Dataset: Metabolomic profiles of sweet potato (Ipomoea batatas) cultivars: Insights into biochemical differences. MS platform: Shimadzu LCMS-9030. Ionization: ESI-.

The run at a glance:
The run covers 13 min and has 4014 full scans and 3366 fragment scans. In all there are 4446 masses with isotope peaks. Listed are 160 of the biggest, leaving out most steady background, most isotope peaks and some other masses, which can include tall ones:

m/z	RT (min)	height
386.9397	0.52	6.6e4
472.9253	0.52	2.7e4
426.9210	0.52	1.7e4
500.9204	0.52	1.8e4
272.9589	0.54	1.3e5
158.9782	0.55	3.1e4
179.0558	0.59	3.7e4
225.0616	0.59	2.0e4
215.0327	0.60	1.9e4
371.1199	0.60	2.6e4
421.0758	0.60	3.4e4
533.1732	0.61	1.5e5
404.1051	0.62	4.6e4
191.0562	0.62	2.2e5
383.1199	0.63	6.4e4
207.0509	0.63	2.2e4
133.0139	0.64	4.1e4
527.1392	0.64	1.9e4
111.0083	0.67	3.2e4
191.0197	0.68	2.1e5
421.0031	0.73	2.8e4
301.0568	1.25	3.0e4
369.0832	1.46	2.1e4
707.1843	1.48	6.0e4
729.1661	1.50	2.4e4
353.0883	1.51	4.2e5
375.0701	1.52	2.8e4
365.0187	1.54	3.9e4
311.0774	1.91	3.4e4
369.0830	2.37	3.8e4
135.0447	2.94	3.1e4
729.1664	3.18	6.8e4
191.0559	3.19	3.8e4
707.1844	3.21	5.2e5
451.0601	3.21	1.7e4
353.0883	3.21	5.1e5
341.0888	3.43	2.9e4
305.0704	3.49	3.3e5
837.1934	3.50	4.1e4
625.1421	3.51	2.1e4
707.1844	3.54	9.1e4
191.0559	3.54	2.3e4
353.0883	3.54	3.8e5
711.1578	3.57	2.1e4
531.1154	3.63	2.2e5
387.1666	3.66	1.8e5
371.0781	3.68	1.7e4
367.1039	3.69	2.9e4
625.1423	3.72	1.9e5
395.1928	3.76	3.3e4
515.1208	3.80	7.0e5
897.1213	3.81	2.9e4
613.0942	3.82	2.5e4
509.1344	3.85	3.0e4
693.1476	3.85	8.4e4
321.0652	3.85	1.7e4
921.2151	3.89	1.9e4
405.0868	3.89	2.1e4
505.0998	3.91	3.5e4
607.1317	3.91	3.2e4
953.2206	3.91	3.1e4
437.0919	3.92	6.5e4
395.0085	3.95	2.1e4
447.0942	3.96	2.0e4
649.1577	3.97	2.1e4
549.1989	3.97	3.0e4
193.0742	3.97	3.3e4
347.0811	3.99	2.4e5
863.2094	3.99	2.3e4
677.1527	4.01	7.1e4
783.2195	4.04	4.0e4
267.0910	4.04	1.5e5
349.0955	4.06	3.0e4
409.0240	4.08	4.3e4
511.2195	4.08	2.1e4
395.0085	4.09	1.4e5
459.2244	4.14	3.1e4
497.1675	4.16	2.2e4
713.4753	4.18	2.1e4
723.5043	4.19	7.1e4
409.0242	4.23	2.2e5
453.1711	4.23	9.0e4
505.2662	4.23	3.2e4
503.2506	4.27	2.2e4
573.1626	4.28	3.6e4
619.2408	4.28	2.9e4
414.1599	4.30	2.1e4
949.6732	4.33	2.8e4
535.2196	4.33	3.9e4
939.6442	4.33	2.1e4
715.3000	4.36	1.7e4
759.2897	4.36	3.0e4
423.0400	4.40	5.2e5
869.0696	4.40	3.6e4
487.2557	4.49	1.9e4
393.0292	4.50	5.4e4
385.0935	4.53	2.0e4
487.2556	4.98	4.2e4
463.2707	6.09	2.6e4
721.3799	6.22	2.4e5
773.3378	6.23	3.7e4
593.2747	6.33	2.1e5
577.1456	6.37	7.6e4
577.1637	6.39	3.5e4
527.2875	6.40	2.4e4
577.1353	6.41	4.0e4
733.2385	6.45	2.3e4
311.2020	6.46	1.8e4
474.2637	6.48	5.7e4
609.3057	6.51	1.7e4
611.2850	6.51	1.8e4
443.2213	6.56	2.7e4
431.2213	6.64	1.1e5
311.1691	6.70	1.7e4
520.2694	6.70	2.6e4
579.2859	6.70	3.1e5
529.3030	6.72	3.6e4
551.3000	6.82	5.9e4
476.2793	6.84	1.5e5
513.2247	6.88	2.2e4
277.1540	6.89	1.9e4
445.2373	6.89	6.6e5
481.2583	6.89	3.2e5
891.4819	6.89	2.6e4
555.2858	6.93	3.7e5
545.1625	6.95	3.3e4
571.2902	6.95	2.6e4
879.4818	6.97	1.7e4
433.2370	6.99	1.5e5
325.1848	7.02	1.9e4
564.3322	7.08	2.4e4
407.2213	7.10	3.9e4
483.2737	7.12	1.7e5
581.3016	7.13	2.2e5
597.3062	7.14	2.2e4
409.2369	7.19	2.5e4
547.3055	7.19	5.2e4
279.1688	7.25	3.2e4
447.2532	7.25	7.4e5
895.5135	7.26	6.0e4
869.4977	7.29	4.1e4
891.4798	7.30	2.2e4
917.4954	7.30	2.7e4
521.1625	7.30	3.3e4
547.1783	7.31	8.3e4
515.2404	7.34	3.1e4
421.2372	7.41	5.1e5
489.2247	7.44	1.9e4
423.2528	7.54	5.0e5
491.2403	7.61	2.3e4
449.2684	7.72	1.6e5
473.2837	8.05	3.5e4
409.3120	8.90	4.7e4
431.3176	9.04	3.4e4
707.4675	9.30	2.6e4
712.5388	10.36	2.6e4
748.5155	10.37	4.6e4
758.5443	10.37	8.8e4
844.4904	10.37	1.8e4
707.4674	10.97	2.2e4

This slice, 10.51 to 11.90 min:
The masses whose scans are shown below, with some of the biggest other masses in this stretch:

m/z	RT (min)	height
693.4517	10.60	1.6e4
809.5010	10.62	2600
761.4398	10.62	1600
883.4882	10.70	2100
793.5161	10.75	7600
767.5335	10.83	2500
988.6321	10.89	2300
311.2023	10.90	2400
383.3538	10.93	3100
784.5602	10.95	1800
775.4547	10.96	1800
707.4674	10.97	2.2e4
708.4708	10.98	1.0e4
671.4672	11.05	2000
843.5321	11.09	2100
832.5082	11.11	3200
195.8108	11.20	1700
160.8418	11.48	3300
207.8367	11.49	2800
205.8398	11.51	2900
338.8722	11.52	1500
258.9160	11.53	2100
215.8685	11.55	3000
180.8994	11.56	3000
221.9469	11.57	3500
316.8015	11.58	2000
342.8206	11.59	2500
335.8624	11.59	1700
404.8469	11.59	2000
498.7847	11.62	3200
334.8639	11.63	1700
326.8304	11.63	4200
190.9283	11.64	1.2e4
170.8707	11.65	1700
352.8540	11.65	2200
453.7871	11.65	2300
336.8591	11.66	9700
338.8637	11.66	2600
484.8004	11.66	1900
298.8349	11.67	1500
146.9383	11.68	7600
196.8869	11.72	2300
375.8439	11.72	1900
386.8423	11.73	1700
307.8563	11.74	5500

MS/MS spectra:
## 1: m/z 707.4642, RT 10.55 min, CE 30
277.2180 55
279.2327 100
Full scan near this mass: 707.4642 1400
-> Ion C40H68O8P-, likely [M-H]- of C40H69O8P; structure open. Likely class: Glycerophospholipids.
Ranked candidates for C40H69O8P [M-H]-:
  CCCCCC=CCC=CCC=CCCCCC(=O)OCC(COP(=O)(O)OC)OC(=O)CCCCCCCC=CCC=CCCCCC (in silico): 0.16
  something else: 0.84

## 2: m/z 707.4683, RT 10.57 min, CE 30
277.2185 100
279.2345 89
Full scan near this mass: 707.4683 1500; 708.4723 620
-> Best ion formula, uncertain: C40H68O8P-. A better scan would help confirm this.

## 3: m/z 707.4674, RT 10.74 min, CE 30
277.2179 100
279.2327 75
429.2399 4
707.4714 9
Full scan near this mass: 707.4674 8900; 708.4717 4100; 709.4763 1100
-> Likely CCC=CCC=CCC=CCCCCCCCC(=O)OC(COC(=O)CCCCCCCC=CCC=CCCCCC)COP(=O)(O)OC or a close isomer (C40H69O8P, [M-H]-). Likely class: Glycerophospholipids.

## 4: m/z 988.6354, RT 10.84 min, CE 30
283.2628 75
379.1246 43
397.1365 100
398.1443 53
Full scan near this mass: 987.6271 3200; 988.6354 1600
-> Probably PS 48:8, C54H90NO10P, as [M+HCOO]-. A better scan would help confirm this.

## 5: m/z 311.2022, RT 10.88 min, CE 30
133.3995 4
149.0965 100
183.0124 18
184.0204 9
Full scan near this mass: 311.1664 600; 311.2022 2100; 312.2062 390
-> Ion C21H27O2-, likely [M-H]- of C21H28O2; structure open. Likely class: Benzene and substituted derivatives.
Ranked candidates for C21H28O2 [M-H]-:
  4-tert-butyl-2-[(5-tert-butyl-2-hydroxyphenyl)methyl]phenol, CC(C)(C)c1ccc(O)c(Cc2cc(C(C)(C)C)ccc2O)c1: 0.11
  Cc1ccc(C(C)C)c(O)c1Cc1c(C)ccc(C(C)C)c1O: 0.09
  2-tert-butyl-6-[(3-tert-butyl-2-hydroxyphenyl)methyl]phenol, CC(C)(C)c1cccc(Cc2cccc(C(C)(C)C)c2O)c1O: 0.05
  4-butan-2-yl-2-[(5-butan-2-yl-2-hydroxyphenyl)methyl]phenol, CCC(C)c1ccc(O)c(Cc2cc(C(C)CC)ccc2O)c1: 0.04
  Cc1cc(Cc2cc(C)c(C(C)C)cc2O)c(O)cc1C(C)C: 0.03
  something else: 0.68

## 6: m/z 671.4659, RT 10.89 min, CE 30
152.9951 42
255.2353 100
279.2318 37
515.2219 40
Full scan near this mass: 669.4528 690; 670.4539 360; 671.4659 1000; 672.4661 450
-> The ion is C37H68O8P-. A better scan would help confirm this.

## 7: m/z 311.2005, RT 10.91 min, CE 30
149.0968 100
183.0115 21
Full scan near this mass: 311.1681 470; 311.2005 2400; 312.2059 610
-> Ion C21H27O2-, likely [M-H]- of C21H28O2; structure open. Likely class: Benzene and substituted derivatives.
Ranked candidates for C21H28O2 [M-H]-:
  2-[(3,5-diethyl-2-hydroxyphenyl)methyl]-4,6-diethylphenol, CCc1cc(CC)c(O)c(Cc2cc(CC)cc(CC)c2O)c1: 0.10
  Cc1cc(Cc2cc(C)c(C(C)C)cc2O)c(O)cc1C(C)C: 0.07
  2-tert-butyl-6-[(3-tert-butyl-2-hydroxyphenyl)methyl]phenol, CC(C)(C)c1cccc(Cc2cccc(C(C)(C)C)c2O)c1O: 0.06
  4-tert-butyl-2-[(5-tert-butyl-2-hydroxyphenyl)methyl]phenol, CC(C)(C)c1ccc(O)c(Cc2cc(C(C)(C)C)ccc2O)c1: 0.06
  something else: 0.71

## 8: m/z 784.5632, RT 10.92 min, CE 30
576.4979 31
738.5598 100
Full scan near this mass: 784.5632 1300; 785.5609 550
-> The ion is C43H78NO11-. A better scan would help confirm this.

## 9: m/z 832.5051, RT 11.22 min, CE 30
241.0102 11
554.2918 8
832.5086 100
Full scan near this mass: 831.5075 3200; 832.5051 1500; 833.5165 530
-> Best ion formula, uncertain: C43H76O13P-. What was isolated is the M+1 isotope of that ion.

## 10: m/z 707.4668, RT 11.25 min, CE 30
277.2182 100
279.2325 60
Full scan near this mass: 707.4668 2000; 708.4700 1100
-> Ion C40H68O8P-, likely [M-H]- of C40H69O8P; structure open. Likely class: Glycerophospholipids.
Ranked candidates for C40H69O8P [M-H]-:
  CCCCCC=CCC=CCC=CCCCCC(=O)OCC(COP(=O)(O)OC)OC(=O)CCCCCCCC=CCC=CCCCCC (in silico): 0.16
  something else: 0.84

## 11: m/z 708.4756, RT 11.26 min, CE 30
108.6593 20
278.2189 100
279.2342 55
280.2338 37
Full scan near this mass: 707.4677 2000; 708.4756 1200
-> Best ion formula, uncertain: C36H72NO8P2-.

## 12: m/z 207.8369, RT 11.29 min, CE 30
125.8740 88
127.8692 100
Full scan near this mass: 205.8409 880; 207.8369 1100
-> Reads as inorganic or metal-containing ion. A better scan would help confirm this.

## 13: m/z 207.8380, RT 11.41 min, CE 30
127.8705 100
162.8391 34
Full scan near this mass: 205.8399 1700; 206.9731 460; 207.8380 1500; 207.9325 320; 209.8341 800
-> Reads as inorganic or metal-containing ion. A better scan would help confirm this.

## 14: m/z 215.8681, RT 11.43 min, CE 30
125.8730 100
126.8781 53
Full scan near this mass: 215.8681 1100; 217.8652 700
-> Reads as inorganic or metal-containing ion. A better scan would help confirm this.

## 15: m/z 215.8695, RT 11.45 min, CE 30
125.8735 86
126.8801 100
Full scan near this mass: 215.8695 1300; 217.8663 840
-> Reads as inorganic or metal-containing ion. A better scan would help confirm this.

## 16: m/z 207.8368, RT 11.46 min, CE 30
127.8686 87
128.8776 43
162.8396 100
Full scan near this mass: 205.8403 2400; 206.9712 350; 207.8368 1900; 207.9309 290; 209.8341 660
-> Reads as inorganic or metal-containing ion. A better scan would help confirm this.

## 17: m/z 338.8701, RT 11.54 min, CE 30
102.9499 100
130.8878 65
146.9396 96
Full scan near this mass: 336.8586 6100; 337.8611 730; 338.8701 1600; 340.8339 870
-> Reads as inorganic or metal-containing ion.

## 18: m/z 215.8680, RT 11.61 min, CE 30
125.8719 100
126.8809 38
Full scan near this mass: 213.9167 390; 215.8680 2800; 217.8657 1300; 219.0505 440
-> Reads as inorganic or metal-containing ion.

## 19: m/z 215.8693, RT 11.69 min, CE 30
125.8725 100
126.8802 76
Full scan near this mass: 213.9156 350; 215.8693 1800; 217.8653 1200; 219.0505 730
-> Reads as inorganic or metal-containing ion. A better scan would help confirm this.

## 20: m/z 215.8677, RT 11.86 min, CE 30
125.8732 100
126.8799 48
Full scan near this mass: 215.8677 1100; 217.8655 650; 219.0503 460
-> Reads as inorganic or metal-containing ion.

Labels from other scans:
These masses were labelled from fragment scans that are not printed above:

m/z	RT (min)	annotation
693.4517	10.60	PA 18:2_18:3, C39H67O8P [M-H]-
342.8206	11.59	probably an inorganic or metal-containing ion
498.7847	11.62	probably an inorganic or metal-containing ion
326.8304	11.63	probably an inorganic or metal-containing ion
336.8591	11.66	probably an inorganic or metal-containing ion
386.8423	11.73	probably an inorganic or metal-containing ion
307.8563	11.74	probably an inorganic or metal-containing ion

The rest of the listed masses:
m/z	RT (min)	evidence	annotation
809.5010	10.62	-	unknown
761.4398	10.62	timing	probably [M-H+HCOONa]- of the molecule that gives 693.4517 (PA 18:2_18:3)
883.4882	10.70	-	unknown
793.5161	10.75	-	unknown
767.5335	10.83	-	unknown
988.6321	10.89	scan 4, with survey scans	probably an isotope peak of 987.6284, and not the ion that its scan alone suggests
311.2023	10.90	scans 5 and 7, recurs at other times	probably C21H28O2 [M-H]- (perhaps background, or a peak's tail)
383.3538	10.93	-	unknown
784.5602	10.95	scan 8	probably C43H78NO11-
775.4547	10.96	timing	probably [M-H+HCOONa]- of the molecule that gives 707.4674 (C40H69O8P)
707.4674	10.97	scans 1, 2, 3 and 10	likely CCC=CCC=CCC=CCCCCCCCC(=O)OC(COC(=O)CCCCCCCC=CCC=CCCCCC)COP(=O)(O)OC or an isomer, C40H69O8P [M-H]-
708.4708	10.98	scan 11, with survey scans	probably an isotope peak of 707.4674, and not the ion that its scan alone suggests
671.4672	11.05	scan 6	probably C37H68O8P-
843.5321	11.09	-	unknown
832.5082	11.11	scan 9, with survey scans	probably an isotope peak of 831.5051
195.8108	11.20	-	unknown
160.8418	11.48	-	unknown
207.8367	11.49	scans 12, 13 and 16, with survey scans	probably an isotope peak of 205.8398
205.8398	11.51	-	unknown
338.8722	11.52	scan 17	probably an inorganic or metal-containing ion
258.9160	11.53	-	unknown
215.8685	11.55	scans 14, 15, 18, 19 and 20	probably an inorganic or metal-containing ion
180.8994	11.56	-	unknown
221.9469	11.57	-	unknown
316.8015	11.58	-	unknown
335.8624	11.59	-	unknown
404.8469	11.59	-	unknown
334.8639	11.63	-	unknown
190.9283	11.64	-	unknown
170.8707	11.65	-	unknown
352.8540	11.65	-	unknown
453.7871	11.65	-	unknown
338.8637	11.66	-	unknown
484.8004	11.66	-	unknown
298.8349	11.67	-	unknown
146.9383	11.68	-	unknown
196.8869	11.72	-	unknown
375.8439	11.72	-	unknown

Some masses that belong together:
- At 10.60 min, 2 masses probably come from one molecule, PA 18:2_18:3 (C39H67O8P): 693.4517 [M-H]- and 761.4398 [M-H+HCOONa]-.
- At 10.97 min, 2 masses probably come from one molecule, likely CCC=CCC=CCC=CCCCCCCCC(=O)OC(COC(=O)CCCCCCCC=CCC=CCCCCC)COP(=O)(O)OC or an isomer (C40H69O8P): 707.4674 [M-H]- and 775.4547 [M-H+HCOONa]-.